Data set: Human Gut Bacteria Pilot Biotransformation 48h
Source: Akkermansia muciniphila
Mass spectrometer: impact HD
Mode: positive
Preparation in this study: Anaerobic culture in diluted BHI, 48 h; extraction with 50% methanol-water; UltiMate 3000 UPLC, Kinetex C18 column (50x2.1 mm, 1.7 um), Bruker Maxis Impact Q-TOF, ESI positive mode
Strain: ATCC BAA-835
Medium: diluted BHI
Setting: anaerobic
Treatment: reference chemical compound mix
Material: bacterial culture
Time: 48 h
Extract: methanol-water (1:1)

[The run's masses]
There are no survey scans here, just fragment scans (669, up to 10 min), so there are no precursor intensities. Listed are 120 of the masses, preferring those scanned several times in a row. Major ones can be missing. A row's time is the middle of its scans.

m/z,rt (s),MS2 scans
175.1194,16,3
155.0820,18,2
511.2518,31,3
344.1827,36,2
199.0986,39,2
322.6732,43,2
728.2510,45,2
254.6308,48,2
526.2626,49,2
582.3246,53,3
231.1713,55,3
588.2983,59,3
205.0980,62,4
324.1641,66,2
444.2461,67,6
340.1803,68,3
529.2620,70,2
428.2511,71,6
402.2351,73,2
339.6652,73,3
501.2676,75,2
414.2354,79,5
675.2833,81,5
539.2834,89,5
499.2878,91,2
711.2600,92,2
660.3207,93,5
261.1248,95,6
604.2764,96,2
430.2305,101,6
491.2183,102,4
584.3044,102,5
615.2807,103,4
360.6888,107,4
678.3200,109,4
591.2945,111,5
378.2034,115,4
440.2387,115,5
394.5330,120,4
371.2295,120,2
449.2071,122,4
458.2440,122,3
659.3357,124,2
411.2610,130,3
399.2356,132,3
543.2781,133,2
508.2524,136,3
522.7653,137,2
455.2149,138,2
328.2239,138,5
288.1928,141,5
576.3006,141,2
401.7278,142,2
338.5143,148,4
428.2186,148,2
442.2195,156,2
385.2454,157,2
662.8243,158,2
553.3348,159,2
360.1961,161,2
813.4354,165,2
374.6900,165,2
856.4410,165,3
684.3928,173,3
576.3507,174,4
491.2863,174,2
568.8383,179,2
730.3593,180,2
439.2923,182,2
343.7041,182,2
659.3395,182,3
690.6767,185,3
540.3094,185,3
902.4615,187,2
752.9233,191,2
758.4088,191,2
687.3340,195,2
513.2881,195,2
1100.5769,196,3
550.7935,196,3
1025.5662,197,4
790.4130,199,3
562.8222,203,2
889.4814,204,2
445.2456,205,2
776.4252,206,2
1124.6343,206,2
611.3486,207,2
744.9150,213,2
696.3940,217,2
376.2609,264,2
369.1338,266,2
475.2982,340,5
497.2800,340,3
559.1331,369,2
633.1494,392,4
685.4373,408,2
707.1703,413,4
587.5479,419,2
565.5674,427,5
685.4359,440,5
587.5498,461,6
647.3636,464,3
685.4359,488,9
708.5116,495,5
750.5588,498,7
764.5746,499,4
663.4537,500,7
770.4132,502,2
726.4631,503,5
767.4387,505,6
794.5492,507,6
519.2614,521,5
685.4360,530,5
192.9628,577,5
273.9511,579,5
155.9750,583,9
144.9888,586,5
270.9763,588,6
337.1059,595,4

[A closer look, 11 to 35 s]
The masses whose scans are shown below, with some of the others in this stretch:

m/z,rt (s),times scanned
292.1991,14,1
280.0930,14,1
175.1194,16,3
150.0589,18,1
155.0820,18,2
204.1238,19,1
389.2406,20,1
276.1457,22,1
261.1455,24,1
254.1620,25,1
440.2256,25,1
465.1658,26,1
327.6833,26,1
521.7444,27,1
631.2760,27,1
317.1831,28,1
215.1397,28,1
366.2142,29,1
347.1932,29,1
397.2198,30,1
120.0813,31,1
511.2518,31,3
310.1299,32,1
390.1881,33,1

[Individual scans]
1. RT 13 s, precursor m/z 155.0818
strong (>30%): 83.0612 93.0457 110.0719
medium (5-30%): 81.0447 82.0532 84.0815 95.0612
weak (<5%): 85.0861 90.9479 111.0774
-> Ion formula C7H11N2O2+; adduct and structure open. (p = 0.99).
Peak formulas, by exact mass:
- 95.0612: C5H7N2+ (C2H4O2 lost)
- 93.0457: C5H5N2+ (C2H6O2 lost)
- 84.0815: C5H10N+ (C2HNO2 lost)
- 83.0612: C4H7N2+ (C3H4O2 lost)
- 81.0447: C4H5N2+ (C3H6O2 lost)

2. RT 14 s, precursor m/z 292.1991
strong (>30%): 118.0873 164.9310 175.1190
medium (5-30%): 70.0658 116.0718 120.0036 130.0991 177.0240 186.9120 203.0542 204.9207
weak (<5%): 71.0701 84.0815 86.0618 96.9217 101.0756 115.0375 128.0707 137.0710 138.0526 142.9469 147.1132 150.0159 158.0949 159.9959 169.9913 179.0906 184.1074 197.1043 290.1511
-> Small ions: 118.0873 C5H12NO2+, 116.0718 C5H10NO2+, 70.0658 C4H8N+.

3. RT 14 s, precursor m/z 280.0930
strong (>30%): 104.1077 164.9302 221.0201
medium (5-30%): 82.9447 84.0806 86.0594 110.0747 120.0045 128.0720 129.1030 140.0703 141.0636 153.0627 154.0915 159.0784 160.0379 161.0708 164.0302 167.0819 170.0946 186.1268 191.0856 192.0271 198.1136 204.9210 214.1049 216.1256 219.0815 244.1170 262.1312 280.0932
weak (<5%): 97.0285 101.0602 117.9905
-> Ion formula probably C8H20NNaO6P+.

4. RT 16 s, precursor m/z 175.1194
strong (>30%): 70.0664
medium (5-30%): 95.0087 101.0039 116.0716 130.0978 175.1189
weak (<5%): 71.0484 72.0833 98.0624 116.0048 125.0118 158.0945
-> Tentatively Arginine, NC(N)=NCCCC(N)C(=O)O or a related isomer (C6H14N4O2, [M+H]+). (p = 0.64). Class: Carboxylic acids and derivatives. A better scan would help confirm this.
Chance of each structure for C6H14N4O2 [M+H]+:
- Arginine, NC(N)=NCCCC(N)C(=O)O, p=0.45
- none of these, p=0.55
Peak formulas, by exact mass:
- 175.1189: precursor
- 130.0978: C5H12N3O+ (CH3NO lost)
- 116.0716: C5H10NO2+ (CH5N3 lost)
- 70.0664: C4H8N+ (C2H7N3O2 lost)

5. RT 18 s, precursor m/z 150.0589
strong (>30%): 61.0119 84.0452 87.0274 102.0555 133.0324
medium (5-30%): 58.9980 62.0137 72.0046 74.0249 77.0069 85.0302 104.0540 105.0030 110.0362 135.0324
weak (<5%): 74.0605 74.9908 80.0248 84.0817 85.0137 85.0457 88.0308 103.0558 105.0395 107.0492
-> [M+H]+ of C5H11NO2S, probably Methionine, CSCCC(N)C(=O)O. (p = 0.88). Class: Carboxylic acids and derivatives. A better scan would help confirm this.
Chance of each structure for C5H11NO2S [M+H]+:
- Methionine, CSCCC(N)C(=O)O, p=0.88
- none of these, p=0.12
Peak formulas, by exact mass:
- 133.0324: C5H9O2S+ (NH3 lost)
- 104.0540: C4H10NS+ (CH2O2 lost)
- 102.0555: C4H8NO2+ (CH4S lost)
- 87.0274: C4H7S+ (CH5NO2 lost)
- 84.0452: C4H6NO+
- 74.9908: C2H3OS+ (C3H9NO lost)
- 74.0249: C2H4NO2+ (C3H8S lost)
- 61.0119: C2H5S+ (C3H7NO2 lost)

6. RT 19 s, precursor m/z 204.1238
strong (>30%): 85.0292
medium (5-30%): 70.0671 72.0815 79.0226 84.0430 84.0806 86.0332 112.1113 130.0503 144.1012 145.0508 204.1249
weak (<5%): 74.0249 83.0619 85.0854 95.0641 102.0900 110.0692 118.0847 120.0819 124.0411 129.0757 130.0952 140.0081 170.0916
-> Ion formula C9H18NO4+; adduct and structure open. A better scan would help confirm this. (p = 0.98).
Chance of each structure for C9H18NO4 [M+H]+:
- Acetylcarnitine, CC(=O)OC(CC(=O)O)C[N+](C)(C)C, p=0.28
- none of these, p=0.72
Peak formulas, by exact mass:
- 204.1249: precursor
- 145.0508: C6H9O4+ (C3H9N lost)
- 130.0503: C5H8NO3+ (C4H10O lost)
- 85.0292: C4H5O2+ (C5H13NO2 lost)
- 84.0806: C5H10N+ (C4H8O4 lost)
- 72.0815: C4H10N+ (C5H8O4 lost)

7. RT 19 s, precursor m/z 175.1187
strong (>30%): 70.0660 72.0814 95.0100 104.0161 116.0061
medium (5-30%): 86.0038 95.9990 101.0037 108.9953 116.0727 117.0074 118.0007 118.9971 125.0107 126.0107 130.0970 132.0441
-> Ion formula C6H15N4O2+; adduct and structure open.

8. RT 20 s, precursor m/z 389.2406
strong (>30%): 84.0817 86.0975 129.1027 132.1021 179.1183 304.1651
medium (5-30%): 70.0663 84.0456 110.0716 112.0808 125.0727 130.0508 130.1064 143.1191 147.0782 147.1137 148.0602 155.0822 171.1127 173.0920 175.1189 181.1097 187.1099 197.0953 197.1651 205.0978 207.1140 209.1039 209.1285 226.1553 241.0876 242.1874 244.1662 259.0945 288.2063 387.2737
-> Ion C17H33N4O6+, likely [M+H]+ of C17H32N4O6; structure open. (p = 1.00).
Chance of each structure for C17H32N4O6 [M+H]+:
- Lys-Ile-Glu, CCC(C)C(NC(=O)C(N)CCCCN)C(=O)NC(CCC(=O)O)C(=O)O, p=0.18
- Lys-Leu-Glu, CC(C)CC(NC(=O)C(N)CCCCN)C(=O)NC(CCC(=O)O)C(=O)O, p=0.09
- none of these, p=0.73
Peak formulas, by exact mass:
- 259.0945: C10H15N2O6+ (C7H18N2 lost)
- 244.1662: C11H22N3O3+ (C6H11NO3 lost)
- 242.1874: C12H24N3O2+ (C5H9NO4 lost)
- 226.1553: C11H20N3O2+ (C6H13NO4 lost)
- 209.1285: C11H17N2O2+ (C6H16N2O4 lost)
- 207.1140: C11H15N2O2+
- 205.0978: C11H13N2O2+
- 197.1651: C11H21N2O+ (C6H12N2O5 lost)
- 197.0953: C12H11N3+•
- 181.1097: C8H13N4O+
- 179.1183: C10H15N2O+
- 175.1189: C6H15N4O2+
- 173.0920: C7H13N2O3+
- 171.1127: C8H15N2O2+
- 155.0822: C7H11N2O2+
- 148.0602: C5H10NO4+
- 147.1137: C6H15N2O2+
- 143.1191: C7H15N2O+
- 132.1021: C6H14NO2+
- 130.0508: C5H8NO3+
- 129.1027: C6H13N2O+
- 110.0716: C5H8N3+
- 86.0975: C5H12N+
- 84.0817: C5H10N+
- 84.0456: C4H6NO+
- 70.0663: C4H8N+

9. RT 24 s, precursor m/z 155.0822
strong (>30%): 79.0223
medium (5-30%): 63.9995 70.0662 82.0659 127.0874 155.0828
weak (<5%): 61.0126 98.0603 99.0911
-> Ion formula C7H11N2O2+; adduct and structure open. Some main peaks are unassigned, so the spectrum may be mixed.

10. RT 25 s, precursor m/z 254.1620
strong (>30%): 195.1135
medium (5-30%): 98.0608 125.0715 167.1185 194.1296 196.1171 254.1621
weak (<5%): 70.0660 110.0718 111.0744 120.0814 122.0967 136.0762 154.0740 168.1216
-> Tentatively Verpacamide A, NC(N)=NCCCC1NC(=O)C2CCCN2C1=O or a related isomer (C11H19N5O2, [M+H]+). (p = 0.68). Class: Carboxylic acids and derivatives.
Peak formulas, by exact mass:
- 254.1621: precursor
- 195.1135: C10H15N2O2+ (CH5N3 lost)
- 194.1296: C10H16N3O+ (CH4N2O lost)
- 167.1185: C9H15N2O+ (C2H5N3O lost)
- 125.0715: C6H9N2O+ (C5H11N3O lost)
- 120.0814: C8H10N+ (C3H10N4O2 lost)
- 98.0608: C5H8NO+ (C6H12N4O lost)

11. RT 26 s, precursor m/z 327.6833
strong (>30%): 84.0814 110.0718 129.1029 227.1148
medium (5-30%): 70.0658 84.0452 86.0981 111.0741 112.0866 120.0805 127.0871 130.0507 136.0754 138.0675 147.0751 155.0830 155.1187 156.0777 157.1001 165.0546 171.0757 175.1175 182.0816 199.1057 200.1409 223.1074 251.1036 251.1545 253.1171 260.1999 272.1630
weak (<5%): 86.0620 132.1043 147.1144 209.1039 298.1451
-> Small ions: 120.0805 C8H10N+, 112.0866 C5H10N3+, 84.0814 C5H10N+, 84.0452 C4H6NO+, 70.0658 C4H8N+. Possible markers: 84.0814 (lysine or pipecolate immonium).

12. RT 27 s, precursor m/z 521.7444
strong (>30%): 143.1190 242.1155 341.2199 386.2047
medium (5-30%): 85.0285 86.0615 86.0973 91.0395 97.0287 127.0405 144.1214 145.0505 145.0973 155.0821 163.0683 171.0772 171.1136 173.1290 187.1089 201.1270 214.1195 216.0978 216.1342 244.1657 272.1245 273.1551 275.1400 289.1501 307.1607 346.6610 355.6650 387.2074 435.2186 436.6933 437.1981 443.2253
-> Small ions: 171.0772 C7H11N2O3+, 145.0973 C6H13N2O2+, 143.1190 C7H15N2O+, 91.0395 C3H7O3+, 86.0973 C5H12N+, 85.0285 C4H5O2+.

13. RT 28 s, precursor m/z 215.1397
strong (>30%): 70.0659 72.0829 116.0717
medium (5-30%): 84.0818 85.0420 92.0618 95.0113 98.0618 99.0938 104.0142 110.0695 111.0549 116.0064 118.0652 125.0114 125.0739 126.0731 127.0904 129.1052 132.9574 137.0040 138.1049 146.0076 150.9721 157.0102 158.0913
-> Ion C10H19N2O3+, likely [M+H]+ of C10H18N2O3; structure open. (p = 0.88). Class: Carboxylic acids and derivatives.
Chance of each structure for C10H18N2O3 [M+H]+:
- Valylproline, CC(C)C(N)C(=O)N1CCCC1C(=O)O, p=0.11
- none of these, p=0.89
Peak formulas, by exact mass:
- 118.0652: C8H8N+
- 116.0717: C5H10NO2+ (C5H9NO lost)
- 111.0549: C5H7N2O+ (C5H12O2 lost)
- 84.0818: C5H10N+ (C5H9NO3 lost)
- 70.0659: C4H8N+ (C6H11NO3 lost)

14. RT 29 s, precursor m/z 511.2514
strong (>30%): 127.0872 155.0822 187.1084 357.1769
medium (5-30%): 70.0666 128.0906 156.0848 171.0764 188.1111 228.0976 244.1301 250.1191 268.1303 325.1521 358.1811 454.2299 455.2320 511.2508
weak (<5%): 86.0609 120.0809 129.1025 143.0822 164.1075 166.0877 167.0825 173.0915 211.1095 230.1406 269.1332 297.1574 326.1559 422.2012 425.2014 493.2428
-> Tentatively CC(NC(=O)C1CCCN1C(=O)CNC(=O)C1CC(O)CN1C(=O)C1CCCN1C(=O)CN)C(=O)O or a related isomer (C22H34N6O8, [M+H]+). (p = 0.62). Class: Polypeptides.
Peak formulas, by exact mass:
- 511.2508: precursor
- 493.2428: C22H33N6O7+ (H2O lost)
- 454.2299: C20H32N5O7+ (C2H3NO lost)
- 357.1769: C15H25N4O6+ (C7H10N2O2 lost)
- 325.1521: C14H21N4O5+ (C8H14N2O3 lost)
- 297.1574: C13H21N4O4+
- 268.1303: C12H18N3O4+
- 250.1191: C12H16N3O3+
- 244.1301: C10H18N3O4+
- 187.1084: C8H15N2O3+
- 171.0764: C7H11N2O3+
- 155.0822: C7H11N2O2+
- 129.1025: C6H13N2O+
- 127.0872: C6H11N2O+

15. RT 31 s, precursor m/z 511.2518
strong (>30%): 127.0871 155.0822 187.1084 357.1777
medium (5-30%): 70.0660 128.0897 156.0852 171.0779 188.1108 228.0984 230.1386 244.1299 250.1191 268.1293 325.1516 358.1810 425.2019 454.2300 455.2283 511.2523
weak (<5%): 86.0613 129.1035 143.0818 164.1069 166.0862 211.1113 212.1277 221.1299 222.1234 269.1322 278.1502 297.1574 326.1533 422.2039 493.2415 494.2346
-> Tentatively CC(NC(=O)C1CCCN1C(=O)CNC(=O)C1CC(O)CN1C(=O)C1CCCN1C(=O)CN)C(=O)O or a related isomer (C22H34N6O8, [M+H]+). (p = 0.62). Class: Polypeptides.
Peak formulas, by exact mass:
- 511.2523: precursor
- 493.2415: C22H33N6O7+ (H2O lost)
- 454.2300: C20H32N5O7+ (C2H3NO lost)
- 357.1777: C15H25N4O6+ (C7H10N2O2 lost)
- 325.1516: C14H21N4O5+ (C8H14N2O3 lost)
- 250.1191: C12H16N3O3+
- 244.1299: C10H18N3O4+
- 228.0984: C9H14N3O4+
- 187.1084: C8H15N2O3+
- 171.0779: C7H11N2O3+
- 155.0822: C7H11N2O2+
- 143.0818: C6H11N2O2+
- 129.1035: C6H13N2O+
- 127.0871: C6H11N2O+
- 70.0660: C4H8N+

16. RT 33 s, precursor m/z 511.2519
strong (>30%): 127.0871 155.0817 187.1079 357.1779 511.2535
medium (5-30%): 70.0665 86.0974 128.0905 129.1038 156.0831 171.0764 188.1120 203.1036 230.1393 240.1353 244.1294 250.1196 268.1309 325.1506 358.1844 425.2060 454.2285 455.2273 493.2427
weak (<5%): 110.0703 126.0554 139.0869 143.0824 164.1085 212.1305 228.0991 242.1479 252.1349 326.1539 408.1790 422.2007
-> Tentatively CC(NC(=O)C1CCCN1C(=O)CNC(=O)C1CC(O)CN1C(=O)C1CCCN1C(=O)CN)C(=O)O or a related isomer (C22H34N6O8, [M+H]+). (p = 0.67).
Peak formulas, by exact mass:
- 511.2535: precursor
- 493.2427: C22H33N6O7+ (H2O lost)
- 455.2273: C19H31N6O7+ (C3H4O lost)
- 425.2060: C19H29N4O7+ (C3H6N2O lost)
- 357.1779: C15H25N4O6+ (C7H10N2O2 lost)
- 325.1506: C14H21N4O5+ (C8H14N2O3 lost)
- 268.1309: C12H18N3O4+
- 252.1349: C12H18N3O3+
- 250.1196: C12H16N3O3+
- 244.1294: C10H18N3O4+
- 242.1479: C6H20N5O5+
- 240.1353: C11H18N3O3+
- 230.1393: C11H20NO4+
- 228.0991: C9H14N3O4+
- 203.1036: C8H15N2O4+
- 187.1079: C8H15N2O3+
- 171.0764: C7H11N2O3+
- 164.1085: C10H14NO+
- 155.0817: C7H11N2O2+
- 139.0869: C7H11N2O+
- 129.1038: C6H13N2O+
- 127.0871: C6H11N2O+
- 86.0974: C5H12N+

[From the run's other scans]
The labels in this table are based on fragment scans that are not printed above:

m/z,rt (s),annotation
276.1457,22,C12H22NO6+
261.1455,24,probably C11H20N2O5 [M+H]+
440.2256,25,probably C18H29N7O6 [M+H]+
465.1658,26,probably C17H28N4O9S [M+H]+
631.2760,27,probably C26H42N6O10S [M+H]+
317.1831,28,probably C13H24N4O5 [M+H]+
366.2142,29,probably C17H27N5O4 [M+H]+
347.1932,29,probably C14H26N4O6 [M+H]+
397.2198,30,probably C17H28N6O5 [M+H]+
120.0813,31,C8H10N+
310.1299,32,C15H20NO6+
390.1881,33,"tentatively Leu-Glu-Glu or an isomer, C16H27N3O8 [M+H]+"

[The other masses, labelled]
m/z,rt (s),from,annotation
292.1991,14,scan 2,not assigned
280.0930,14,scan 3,tentatively C8H20NNaO6P+
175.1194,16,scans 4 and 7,"tentatively Arginine or an isomer, C6H14N4O2 [M+H]+"
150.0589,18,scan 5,"likely Methionine, C5H11NO2S [M+H]+"
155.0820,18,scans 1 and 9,C7H11N2O2+
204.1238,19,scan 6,probably C9H18NO4+
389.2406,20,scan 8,probably C17H32N4O6 [M+H]+
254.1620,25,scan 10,"tentatively Verpacamide A or an isomer, C11H19N5O2 [M+H]+"
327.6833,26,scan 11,not assigned
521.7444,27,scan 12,not assigned
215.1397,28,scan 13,probably C10H18N2O3 [M+H]+
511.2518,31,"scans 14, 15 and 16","tentatively CC(NC(=O)C1CCCN1C(=O)CNC(=O)C1CC(O)CN1C(=O)C1CCCN1C(=O)CN)C(=O)O or an isomer, C22H34N6O8 [M+H]+"